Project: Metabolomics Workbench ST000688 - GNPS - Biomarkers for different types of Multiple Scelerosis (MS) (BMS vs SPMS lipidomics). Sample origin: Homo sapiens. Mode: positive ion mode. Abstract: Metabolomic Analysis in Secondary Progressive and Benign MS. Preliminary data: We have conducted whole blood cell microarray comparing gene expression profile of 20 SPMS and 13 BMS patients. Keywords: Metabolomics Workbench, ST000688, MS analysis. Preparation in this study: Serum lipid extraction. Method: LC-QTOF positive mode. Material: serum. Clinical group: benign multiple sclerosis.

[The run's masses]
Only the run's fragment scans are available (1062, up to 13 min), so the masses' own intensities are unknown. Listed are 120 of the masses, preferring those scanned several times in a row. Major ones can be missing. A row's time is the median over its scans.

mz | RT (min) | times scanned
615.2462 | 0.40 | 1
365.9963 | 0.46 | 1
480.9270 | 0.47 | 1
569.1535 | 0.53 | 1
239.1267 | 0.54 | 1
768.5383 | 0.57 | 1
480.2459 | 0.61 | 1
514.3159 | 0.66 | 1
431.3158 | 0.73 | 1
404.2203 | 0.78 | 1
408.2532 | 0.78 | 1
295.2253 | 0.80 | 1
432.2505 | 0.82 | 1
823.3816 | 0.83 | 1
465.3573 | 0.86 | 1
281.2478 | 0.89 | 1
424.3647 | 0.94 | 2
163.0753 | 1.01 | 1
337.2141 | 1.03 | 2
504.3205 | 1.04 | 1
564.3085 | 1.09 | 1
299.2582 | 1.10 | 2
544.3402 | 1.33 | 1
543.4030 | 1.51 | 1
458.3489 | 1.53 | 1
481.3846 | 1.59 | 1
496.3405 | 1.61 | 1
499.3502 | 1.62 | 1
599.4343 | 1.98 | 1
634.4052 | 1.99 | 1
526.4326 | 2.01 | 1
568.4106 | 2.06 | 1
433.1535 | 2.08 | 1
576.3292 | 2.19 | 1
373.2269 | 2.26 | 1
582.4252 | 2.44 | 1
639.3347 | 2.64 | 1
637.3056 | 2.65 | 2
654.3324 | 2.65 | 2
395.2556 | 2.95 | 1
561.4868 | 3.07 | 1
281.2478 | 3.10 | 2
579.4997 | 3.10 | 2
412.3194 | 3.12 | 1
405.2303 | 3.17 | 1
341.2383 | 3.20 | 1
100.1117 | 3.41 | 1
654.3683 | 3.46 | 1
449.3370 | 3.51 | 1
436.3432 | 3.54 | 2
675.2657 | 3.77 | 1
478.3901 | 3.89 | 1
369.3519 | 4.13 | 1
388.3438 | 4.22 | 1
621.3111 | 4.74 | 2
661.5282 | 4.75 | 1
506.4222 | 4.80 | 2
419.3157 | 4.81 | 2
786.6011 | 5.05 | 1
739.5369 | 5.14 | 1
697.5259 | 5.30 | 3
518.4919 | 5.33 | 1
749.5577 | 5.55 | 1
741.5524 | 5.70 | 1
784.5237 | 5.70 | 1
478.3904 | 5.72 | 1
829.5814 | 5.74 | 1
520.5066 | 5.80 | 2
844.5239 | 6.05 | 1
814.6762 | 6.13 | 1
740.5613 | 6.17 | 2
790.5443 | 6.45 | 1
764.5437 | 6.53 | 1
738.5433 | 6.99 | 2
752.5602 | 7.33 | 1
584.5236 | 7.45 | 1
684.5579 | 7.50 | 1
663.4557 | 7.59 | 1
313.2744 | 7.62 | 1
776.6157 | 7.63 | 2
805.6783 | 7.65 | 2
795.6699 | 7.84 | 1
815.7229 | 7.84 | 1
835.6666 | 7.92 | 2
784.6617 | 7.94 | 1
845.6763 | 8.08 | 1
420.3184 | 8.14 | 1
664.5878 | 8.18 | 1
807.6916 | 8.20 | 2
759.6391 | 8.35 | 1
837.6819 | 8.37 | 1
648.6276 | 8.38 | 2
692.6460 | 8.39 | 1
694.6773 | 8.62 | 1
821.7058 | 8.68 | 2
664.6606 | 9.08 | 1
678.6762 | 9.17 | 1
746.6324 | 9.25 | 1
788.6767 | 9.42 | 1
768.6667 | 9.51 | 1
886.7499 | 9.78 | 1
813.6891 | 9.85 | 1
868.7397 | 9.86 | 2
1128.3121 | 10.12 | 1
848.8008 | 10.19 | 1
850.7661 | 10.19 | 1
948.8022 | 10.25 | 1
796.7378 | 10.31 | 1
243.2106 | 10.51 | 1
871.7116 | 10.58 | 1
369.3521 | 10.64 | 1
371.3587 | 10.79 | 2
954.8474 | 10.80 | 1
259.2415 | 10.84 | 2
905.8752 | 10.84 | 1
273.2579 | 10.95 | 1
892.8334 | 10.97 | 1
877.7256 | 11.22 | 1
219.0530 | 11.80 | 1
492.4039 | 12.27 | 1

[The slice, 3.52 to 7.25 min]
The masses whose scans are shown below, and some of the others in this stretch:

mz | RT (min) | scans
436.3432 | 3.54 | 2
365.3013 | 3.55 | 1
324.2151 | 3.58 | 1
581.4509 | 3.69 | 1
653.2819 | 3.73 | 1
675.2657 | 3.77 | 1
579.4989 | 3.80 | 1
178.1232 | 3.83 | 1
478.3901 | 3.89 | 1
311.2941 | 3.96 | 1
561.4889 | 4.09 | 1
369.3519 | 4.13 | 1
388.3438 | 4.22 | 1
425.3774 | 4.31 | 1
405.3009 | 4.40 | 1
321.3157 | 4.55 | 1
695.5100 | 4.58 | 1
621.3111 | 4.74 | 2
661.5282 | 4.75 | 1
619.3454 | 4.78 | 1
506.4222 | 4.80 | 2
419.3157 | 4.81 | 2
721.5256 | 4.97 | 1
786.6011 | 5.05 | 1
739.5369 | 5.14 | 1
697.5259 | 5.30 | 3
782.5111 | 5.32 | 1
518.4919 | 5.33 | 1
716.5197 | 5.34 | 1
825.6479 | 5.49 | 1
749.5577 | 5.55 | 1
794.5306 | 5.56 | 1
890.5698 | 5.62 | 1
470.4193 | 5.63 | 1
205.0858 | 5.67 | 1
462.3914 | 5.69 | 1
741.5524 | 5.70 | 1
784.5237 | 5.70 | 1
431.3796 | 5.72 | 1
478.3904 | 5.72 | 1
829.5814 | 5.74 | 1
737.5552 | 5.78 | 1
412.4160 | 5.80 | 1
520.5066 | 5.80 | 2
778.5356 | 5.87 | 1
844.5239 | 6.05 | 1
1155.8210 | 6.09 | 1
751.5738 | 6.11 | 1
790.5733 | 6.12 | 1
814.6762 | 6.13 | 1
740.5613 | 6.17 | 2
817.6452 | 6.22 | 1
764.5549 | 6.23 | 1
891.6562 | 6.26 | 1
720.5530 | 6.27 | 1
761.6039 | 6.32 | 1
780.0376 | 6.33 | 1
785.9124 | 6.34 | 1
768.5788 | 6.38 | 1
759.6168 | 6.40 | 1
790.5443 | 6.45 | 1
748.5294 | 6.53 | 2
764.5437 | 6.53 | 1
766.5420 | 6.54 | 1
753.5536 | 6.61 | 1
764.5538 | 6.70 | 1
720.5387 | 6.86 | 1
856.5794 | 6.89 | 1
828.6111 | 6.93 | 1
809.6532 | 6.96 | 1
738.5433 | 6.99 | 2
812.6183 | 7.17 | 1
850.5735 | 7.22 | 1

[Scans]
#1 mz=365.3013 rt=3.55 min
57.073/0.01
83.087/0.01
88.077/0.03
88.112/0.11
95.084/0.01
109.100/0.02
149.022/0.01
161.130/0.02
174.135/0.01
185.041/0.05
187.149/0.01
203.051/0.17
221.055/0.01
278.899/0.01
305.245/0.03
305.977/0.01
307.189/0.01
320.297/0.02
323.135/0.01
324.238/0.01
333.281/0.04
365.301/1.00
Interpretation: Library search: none. No formula scored well. Low-mass fragments fit 109.100 C8H13+, 88.112 C5H14N+.

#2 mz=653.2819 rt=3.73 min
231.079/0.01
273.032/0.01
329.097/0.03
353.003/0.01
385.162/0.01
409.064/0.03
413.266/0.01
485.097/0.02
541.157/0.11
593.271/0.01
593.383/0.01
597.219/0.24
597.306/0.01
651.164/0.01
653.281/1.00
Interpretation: Formula C36H39F3N2O6 ([M+H]+), rings plus double bonds: 17. No structure assigned.
Fragment ions:
  m/z 409.064 C18H12F3N2O6+
  m/z 485.097 C24H16F3N2O6+
  m/z 541.157 C28H24F3N2O6+
  m/z 597.219 C32H32F3N2O6+ (C4H8 lost)
  m/z 653.281 C36H40F3N2O6+ (precursor)

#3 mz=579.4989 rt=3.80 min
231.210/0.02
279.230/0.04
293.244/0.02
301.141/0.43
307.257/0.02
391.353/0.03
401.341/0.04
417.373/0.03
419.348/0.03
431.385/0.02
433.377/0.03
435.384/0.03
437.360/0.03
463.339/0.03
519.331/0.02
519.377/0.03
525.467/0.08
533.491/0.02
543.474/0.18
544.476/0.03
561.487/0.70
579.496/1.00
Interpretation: C36H67O5+ fits the precursor's mass; [M+H]+ of C36H66O5. Structure not assigned.
Fragment ions:
  m/z 279.230 C18H31O2+
  m/z 417.373 C28H49O2+
  m/z 419.348 C27H47O3+
  m/z 437.360 C27H49O4+
  m/z 525.467 C36H61O2+ (3 H2O lost)
  m/z 543.474 C36H63O3+ (2 H2O lost)
  m/z 561.487 C36H65O4+ (H2O lost)
  m/z 579.496 C36H67O5+ (precursor)

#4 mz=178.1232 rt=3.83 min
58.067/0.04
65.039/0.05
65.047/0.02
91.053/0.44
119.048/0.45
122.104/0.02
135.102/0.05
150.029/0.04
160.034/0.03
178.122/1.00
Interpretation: Tentative composition C11H16NO+. (p = 0.90).
Fragment ions:
  m/z 91.053 C7H7+ (C4H9NO lost)
  m/z 119.048 C8H7O+ (C3H9N lost)
  m/z 178.122 C11H16NO+ (precursor)

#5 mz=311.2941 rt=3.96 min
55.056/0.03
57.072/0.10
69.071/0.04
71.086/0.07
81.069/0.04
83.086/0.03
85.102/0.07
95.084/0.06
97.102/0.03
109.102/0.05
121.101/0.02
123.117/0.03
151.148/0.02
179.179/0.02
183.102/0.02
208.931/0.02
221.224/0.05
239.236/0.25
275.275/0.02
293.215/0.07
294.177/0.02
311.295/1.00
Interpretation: Composition C20H39O2+; not identified further. (p = 0.99).
Fragment ions:
  m/z 71.086 C5H11+
  m/z 81.069 C6H9+
  m/z 95.084 C7H11+
  m/z 97.102 C7H13+
  m/z 109.102 C8H13+
  m/z 121.101 C9H13+
  m/z 123.117 C9H15+
  m/z 151.148 C11H19+
  m/z 179.179 C13H23+
  m/z 239.236 C16H31O+ (C4H8O lost)
  m/z 311.295 C20H39O2+ (precursor)

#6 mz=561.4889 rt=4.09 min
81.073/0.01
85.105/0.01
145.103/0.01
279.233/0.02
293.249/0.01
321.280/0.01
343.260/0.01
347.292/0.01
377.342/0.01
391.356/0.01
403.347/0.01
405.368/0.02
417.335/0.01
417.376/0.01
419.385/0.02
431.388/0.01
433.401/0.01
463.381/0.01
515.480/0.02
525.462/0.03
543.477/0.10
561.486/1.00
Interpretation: Tentative composition C36H65O4+. The call may need more than this one scan. (p = 0.63).
Fragment ions:
  m/z 347.292 C23H39O2+
  m/z 377.342 C25H45O2+
  m/z 391.356 C26H47O2+
  m/z 417.335 C27H45O3+
  m/z 419.385 C28H51O2+
  m/z 431.388 C29H51O2+
  m/z 433.401 C29H53O2+
  m/z 515.480 C35H63O2+ (CH2O2 lost)
  m/z 525.462 C36H61O2+ (2 H2O lost)
  m/z 543.477 C36H63O3+ (H2O lost)
  m/z 561.486 C36H65O4+ (precursor)

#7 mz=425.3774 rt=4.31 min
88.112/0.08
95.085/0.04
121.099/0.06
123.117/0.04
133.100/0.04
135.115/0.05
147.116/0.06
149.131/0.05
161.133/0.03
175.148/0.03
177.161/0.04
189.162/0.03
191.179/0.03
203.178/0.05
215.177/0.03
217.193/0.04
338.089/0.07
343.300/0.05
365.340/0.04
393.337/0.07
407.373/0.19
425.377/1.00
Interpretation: Composition C30H49O+; not identified further.

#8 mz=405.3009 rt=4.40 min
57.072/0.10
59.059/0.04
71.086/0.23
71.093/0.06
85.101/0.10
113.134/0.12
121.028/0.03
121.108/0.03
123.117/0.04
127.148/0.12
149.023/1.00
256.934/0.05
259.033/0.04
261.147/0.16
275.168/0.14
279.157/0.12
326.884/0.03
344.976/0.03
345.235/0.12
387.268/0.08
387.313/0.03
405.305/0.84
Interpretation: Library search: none. Formula candidates: C25H41O4+ 0.72. If right, neutral C25H40O4, [M+H]+. If C25H41O4+: fragment formulas: 279.157 C16H23O4+, 261.147 C16H21O3+, 149.023 C8H5O3+, 127.148 C9H19+, 85.101 C6H13+, 71.086 C5H11+.

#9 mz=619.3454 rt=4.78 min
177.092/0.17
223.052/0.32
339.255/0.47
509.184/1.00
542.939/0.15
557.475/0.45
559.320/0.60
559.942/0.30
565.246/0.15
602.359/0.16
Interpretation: Tentative composition C32H52NaO10+.

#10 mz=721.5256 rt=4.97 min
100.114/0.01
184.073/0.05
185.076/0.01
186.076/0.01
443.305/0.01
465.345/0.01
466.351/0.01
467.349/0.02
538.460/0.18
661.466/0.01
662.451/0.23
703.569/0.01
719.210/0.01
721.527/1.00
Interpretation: Likely formula C39H75N2O6P ([M+Na]+, ion C39H75N2NaO6P+). (p = 0.97).
Fragment ions:
  m/z 661.466 C36H67N2NaO5P+ (C3H8O lost)
  m/z 662.451 C36H66NNaO6P+ (C3H9N lost)
  m/z 721.527 C39H75N2NaO6P+ (precursor)

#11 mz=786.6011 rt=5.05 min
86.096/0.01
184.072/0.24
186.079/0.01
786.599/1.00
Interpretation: Composition C44H85NO8P+; not identified further. (p = 1.00). Likely class: Glycerophospholipids.
Fragment ions:
  m/z 184.072 C5H15NO4P+
  m/z 786.599 C44H85NO8P+ (precursor)

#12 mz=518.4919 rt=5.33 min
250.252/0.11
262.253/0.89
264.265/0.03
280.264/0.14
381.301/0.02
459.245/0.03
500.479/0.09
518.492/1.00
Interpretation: Composition C34H64NO2+; not identified further. (p = 1.00).
Fragment ions:
  m/z 250.252 C17H32N+
  m/z 262.253 C18H32N+
  m/z 280.264 C18H34NO+
  m/z 500.479 C34H62NO+ (H2O lost)
  m/z 518.492 C34H64NO2+ (precursor)

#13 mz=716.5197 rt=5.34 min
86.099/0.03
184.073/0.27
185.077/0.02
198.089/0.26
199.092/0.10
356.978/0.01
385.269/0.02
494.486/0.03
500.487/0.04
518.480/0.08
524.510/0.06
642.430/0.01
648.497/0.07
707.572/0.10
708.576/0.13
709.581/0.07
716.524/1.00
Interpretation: Formula only (level 4): ion C39H75NO8P+; adduct uncertain.
Fragment ions:
  m/z 184.073 C5H15NO4P+
  m/z 198.089 C6H17NO4P+
  m/z 385.269 C18H42O6P+
  m/z 648.497 C35H71NO7P+ (C4H4O lost)
  m/z 716.524 C39H75NO8P+ (precursor)

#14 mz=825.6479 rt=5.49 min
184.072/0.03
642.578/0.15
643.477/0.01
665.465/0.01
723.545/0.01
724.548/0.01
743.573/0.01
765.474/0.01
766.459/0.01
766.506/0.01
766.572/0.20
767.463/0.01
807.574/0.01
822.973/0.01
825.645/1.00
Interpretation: [M+Na]+ of SM 40:1;O3, C45H91N2O7P. (p = 0.93).
Fragment ions:
  m/z 766.572 C42H82NNaO7P+ (C3H9N lost)
  m/z 825.645 C45H91N2NaO7P+ (precursor)

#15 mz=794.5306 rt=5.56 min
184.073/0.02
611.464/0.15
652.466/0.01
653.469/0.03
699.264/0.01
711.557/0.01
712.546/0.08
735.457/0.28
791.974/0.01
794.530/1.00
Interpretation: Likely formula C42H78NO9P ([M+Na]+, ion C42H78NNaO9P+). (p = 0.91).
Fragment ions:
  m/z 712.546 C42H75NNaO6+ (H3O3P lost)
  m/z 735.457 C39H69NaO9P+ (C3H9N lost)
  m/z 794.530 C42H78NNaO9P+ (precursor)

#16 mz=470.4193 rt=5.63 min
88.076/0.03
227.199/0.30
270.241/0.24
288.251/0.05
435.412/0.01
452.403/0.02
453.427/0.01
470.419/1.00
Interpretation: Composition C28H56NO4+; not identified further. (p = 1.00).
Fragment ions:
  m/z 88.076 C4H10NO+
  m/z 227.199 C14H27O2+
  m/z 270.241 C16H32NO2+
  m/z 288.251 C16H34NO3+
  m/z 470.419 C28H56NO4+ (precursor)

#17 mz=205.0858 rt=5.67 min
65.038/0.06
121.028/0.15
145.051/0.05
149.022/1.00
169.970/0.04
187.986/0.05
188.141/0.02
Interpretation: Likely Monobutyl phthalate, CCCCOC(=O)c1ccccc1C(=O)O or a close isomer (C12H14O4, [M+H-H2O]+). (p = 0.81).
Fragment ions:
  m/z 65.038 C5H5+
  m/z 121.028 C7H5O2+ (C5H8O lost)
  m/z 149.022 C8H5O3+ (C4H8 lost)
Candidates for C12H14O4 [M+H-H2O]+, with the chance of each:
  Monobutyl phthalate, CCCCOC(=O)c1ccccc1C(=O)O, p=0.38
  none of these, p=0.62

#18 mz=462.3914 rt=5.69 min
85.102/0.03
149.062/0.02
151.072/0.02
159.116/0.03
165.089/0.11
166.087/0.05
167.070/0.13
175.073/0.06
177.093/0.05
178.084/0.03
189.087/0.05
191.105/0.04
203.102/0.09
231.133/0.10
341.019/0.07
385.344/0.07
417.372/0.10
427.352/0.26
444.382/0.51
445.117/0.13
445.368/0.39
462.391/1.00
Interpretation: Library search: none. No formula scored well. Neutral losses: H2O + NH3 to 427.352. Low-mass fragments fit 159.116 C12H15+.

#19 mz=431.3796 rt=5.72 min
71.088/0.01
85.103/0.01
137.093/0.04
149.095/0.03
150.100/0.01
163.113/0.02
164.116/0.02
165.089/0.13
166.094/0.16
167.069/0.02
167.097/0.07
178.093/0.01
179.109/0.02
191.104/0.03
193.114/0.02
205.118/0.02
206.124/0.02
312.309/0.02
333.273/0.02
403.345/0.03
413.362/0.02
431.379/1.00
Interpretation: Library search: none. No formula scored well.

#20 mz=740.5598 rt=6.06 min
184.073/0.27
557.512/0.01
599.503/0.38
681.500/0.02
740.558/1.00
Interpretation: ether phosphatidylcholine; PC O-34:4; C42H78NO7P; [M+H]+. Sum composition; the individual chains are not resolved.
Fragment ions:
  m/z 184.073 C5H15NO4P+
  m/z 599.503 C39H67O4+
  m/z 740.558 C42H79NO7P+ (precursor)

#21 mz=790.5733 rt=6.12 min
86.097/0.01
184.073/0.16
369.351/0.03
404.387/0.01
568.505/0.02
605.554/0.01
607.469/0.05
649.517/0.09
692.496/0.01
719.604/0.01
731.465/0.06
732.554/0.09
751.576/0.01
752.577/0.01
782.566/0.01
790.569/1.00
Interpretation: [M+H]+ of PC O-38:7, C46H80NO7P (rule-based lipid annotation). Only the total of carbons and double bonds is known.
Fragment ions:
  m/z 86.097 C5H12N+
  m/z 184.073 C5H15NO4P+
  m/z 369.351 C27H45+
  m/z 404.387 C27H50NO+
  m/z 692.496 C40H71NO6P+ (C6H10O lost)
  m/z 790.569 C46H81NO7P+ (precursor)

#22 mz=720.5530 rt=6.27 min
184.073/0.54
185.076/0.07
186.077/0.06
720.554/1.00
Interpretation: Lipid: PC 31:0 (C39H78NO8P, [M+H]+). Sum composition; the individual chains are not resolved.
Fragment ions:
  m/z 184.073 C5H15NO4P+
  m/z 720.554 C39H79NO8P+ (precursor)

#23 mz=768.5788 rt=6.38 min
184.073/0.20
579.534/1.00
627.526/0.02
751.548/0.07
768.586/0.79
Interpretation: Precursor ion composition C40H83NO10P+; no structure assigned.
Fragment ions:
  m/z 184.073 C5H15NO4P+
  m/z 579.534 C37H71O4+
  m/z 751.548 C40H80O10P+ (NH3 lost)

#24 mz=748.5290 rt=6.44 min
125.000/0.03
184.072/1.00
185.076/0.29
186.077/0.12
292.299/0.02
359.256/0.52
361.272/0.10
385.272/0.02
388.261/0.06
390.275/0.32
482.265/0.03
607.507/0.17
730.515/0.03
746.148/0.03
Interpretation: Composition C43H75NO7P+; not identified further. (p = 1.00).
Fragment ions:
  m/z 184.072 C5H15NO4P+
  m/z 359.256 C23H35O3+
  m/z 361.272 C23H37O3+
  m/z 390.275 C20H41NO4P+
  m/z 607.507 C41H67O3+

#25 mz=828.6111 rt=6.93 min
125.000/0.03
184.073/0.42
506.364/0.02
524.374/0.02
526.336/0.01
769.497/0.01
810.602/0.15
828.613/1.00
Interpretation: Tentative composition C46H87NO9P+. Another ion of the same compound would help confirm this. (p = 0.58).
Fragment ions:
  m/z 125.000 C2H6O4P+
  m/z 184.073 C5H15NO4P+
  m/z 810.602 C46H85NO8P+ (H2O lost)
  m/z 828.613 C46H87NO9P+ (precursor)

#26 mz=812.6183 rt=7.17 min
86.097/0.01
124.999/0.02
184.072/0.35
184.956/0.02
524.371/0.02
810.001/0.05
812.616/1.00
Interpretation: PC 38:3, C46H86NO8P, [M+H]+; phosphatidylcholine by its class-specific fragments.
Fragment ions:
  m/z 124.999 C2H6O4P+
  m/z 184.072 C5H15NO4P+
  m/z 524.371 C26H55NO7P+
  m/z 812.616 C46H87NO8P+ (precursor)

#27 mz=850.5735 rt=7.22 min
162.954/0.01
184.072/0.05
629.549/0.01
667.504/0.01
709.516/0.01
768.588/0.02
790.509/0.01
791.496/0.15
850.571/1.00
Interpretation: Appears at about the same time as scan 26, and the two masses fit one molecule, C46H86NO8P, as [M+H]+ there and [M+K]+ here. Probably PC 38:3, C46H86NO8P, as [M+K]+. Another ion of the same compound would help confirm this. (p = 0.77).
Fragment ions:
  m/z 162.954 C2H5KO4P+
  m/z 629.549 C41H73O4+
  m/z 790.509 C43H78KNO7P+ (C3H8O lost)
  m/z 791.496 C43H77KO8P+ (C3H9N lost)
  m/z 850.571 C46H86KNO8P+ (precursor)

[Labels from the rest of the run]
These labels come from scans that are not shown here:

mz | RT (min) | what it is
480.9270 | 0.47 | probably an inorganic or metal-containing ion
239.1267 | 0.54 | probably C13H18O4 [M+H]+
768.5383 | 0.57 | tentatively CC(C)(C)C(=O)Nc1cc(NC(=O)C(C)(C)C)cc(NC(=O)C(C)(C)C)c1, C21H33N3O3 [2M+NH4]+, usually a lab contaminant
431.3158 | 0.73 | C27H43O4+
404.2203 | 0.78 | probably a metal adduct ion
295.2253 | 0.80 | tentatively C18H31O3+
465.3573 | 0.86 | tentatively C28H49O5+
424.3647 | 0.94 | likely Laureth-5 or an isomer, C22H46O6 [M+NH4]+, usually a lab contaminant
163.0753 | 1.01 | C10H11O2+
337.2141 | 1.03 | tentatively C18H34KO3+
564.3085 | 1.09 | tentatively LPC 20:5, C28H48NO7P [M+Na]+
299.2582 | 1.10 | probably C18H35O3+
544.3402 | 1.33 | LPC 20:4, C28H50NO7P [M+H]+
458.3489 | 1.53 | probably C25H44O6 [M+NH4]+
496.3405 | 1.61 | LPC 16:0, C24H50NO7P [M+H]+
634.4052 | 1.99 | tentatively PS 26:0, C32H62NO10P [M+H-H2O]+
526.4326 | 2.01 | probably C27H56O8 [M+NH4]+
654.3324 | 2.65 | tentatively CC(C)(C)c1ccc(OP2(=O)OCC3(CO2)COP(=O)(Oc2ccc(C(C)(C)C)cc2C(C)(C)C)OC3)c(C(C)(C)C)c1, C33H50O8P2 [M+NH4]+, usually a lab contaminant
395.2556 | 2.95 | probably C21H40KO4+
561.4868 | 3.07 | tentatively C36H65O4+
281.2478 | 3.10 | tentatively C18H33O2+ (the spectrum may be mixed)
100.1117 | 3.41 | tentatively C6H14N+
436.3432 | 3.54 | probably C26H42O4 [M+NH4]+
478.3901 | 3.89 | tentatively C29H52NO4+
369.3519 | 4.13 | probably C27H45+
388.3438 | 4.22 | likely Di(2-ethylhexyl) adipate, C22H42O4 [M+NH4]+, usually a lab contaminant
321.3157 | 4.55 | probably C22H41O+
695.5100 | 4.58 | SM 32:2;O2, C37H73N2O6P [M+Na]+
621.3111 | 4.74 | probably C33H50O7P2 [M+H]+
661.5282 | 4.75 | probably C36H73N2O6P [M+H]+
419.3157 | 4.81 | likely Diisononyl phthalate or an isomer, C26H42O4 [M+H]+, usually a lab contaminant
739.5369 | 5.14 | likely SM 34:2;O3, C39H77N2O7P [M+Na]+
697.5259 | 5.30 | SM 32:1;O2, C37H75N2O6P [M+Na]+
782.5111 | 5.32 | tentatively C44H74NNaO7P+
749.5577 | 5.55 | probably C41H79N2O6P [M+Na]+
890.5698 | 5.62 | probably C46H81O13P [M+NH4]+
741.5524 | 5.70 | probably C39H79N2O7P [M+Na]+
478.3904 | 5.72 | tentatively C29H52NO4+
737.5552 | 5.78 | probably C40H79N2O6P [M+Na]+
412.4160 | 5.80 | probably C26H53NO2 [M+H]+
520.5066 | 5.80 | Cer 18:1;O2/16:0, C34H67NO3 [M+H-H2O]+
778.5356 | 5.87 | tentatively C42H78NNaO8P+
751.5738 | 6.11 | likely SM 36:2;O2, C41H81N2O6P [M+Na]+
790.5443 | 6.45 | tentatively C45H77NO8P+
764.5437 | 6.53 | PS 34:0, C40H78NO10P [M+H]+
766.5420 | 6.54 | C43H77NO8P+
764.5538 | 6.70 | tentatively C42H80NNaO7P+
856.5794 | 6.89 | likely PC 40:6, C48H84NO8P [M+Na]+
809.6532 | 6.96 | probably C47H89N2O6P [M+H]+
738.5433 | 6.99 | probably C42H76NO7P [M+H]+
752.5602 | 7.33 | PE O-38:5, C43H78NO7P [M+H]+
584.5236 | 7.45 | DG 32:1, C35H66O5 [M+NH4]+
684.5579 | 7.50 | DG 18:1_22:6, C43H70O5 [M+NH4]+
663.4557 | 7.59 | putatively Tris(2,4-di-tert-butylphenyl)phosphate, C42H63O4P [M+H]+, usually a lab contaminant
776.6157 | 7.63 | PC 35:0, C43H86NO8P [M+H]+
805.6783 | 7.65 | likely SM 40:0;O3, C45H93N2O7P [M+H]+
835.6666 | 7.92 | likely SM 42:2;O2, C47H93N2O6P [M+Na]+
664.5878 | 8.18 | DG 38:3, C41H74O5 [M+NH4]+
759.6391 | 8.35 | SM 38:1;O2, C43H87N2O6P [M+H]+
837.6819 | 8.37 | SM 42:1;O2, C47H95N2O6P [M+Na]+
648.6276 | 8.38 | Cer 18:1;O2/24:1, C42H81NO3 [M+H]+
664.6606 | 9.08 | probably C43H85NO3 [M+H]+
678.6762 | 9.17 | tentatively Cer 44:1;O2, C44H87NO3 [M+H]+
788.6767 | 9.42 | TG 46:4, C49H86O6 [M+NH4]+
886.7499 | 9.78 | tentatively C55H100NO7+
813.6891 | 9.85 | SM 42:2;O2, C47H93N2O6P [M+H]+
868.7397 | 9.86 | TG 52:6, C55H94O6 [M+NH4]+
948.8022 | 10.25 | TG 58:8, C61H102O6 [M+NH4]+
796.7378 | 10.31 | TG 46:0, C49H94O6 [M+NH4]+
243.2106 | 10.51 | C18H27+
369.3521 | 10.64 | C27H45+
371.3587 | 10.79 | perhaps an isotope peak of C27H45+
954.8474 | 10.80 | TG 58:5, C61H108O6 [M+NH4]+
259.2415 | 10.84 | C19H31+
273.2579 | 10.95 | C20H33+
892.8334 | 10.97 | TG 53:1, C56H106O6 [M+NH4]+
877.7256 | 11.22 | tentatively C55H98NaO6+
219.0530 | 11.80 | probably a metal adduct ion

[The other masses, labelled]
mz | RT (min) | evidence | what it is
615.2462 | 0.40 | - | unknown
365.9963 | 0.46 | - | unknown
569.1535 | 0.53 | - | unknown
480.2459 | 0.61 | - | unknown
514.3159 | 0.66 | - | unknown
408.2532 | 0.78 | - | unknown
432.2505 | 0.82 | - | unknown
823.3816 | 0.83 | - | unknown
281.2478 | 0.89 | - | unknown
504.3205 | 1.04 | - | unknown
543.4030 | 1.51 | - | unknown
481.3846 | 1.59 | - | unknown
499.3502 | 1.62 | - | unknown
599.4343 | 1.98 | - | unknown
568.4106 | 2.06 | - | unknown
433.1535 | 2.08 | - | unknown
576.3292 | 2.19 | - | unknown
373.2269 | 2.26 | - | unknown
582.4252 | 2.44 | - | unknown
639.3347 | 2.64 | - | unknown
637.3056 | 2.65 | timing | probably [M+H]+ of the molecule that gives 654.3324 (C33H50O8P2), usually a lab contaminant
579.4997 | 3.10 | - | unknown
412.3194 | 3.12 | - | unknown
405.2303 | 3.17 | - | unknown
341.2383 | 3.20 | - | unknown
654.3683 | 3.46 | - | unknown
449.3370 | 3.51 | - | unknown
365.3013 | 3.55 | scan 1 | unknown
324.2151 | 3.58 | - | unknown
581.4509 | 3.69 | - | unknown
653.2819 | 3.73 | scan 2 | probably C36H39F3N2O6 [M+H]+
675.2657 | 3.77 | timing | probably [M+Na]+ of the molecule that gives 653.2819 (C36H39F3N2O6)
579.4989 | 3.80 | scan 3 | probably C36H66O5 [M+H]+
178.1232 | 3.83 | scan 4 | tentatively C11H16NO+
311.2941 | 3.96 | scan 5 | C20H39O2+
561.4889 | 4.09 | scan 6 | tentatively C36H65O4+
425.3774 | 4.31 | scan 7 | probably C30H49O+
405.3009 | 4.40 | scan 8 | unknown
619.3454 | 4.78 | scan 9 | tentatively C32H52NaO10+
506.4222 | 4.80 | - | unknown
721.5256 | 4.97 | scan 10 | probably C39H75N2O6P [M+Na]+
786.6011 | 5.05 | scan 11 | C44H85NO8P+
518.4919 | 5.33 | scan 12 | C34H64NO2+
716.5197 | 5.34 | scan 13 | C39H75NO8P+
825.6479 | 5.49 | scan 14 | SM 40:1;O3, C45H91N2O7P [M+Na]+
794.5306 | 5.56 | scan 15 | probably C42H78NO9P [M+Na]+
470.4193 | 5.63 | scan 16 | C28H56NO4+
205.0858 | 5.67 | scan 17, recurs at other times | likely Monobutyl phthalate or an isomer, C12H14O4 [M+H-H2O]+, usually a lab contaminant (perhaps background, or a peak's tail)
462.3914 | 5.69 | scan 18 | unknown
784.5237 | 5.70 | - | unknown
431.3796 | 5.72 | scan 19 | unknown
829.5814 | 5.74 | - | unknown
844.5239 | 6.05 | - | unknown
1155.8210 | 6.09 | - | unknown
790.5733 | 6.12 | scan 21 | PC O-38:7, C46H80NO7P [M+H]+
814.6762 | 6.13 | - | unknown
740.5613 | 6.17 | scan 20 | PC O-34:4, C42H78NO7P [M+H]+
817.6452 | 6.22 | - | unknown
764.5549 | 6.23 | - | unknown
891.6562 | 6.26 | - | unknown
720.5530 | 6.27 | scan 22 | PC 31:0, C39H78NO8P [M+H]+
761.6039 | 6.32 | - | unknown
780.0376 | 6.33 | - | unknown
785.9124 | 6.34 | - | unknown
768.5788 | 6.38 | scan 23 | C40H83NO10P+
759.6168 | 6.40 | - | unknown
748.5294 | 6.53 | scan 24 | C43H75NO7P+
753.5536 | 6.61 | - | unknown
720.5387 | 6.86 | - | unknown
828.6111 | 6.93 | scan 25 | tentatively C46H87NO9P+
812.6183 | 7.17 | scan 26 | PC 38:3, C46H86NO8P [M+H]+
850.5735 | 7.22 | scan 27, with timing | probably [M+K]+ of the molecule that gives 812.6183 (PC 38:3)
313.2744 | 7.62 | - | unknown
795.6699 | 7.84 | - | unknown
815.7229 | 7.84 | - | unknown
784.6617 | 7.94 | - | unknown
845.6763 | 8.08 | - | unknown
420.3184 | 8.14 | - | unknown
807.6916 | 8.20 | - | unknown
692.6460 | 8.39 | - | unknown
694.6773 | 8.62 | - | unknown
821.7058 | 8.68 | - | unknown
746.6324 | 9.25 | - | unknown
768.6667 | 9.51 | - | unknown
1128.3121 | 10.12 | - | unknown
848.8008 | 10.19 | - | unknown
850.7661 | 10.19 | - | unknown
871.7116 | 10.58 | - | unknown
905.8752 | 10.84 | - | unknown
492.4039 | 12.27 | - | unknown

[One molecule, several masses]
- At 2.65 min, 2 masses probably come from one molecule, tentatively CC(C)(C)c1ccc(OP2(=O)OCC3(CO2)COP(=O)(Oc2ccc(C(C)(C)C)cc2C(C)(C)C)OC3)c(C(C)(C)C)c1 (C33H50O8P2), usually a lab contaminant: 654.3324 [M+NH4]+ and 637.3056 [M+H]+.
- At 3.73 min, 2 masses probably come from one molecule, C36H39F3N2O6: 653.2819 [M+H]+ and 675.2657 [M+Na]+.
- At 7.17 min, 2 masses probably come from one molecule, PC 38:3 (C46H86NO8P): 812.6183 [M+H]+ and 850.5735 [M+K]+.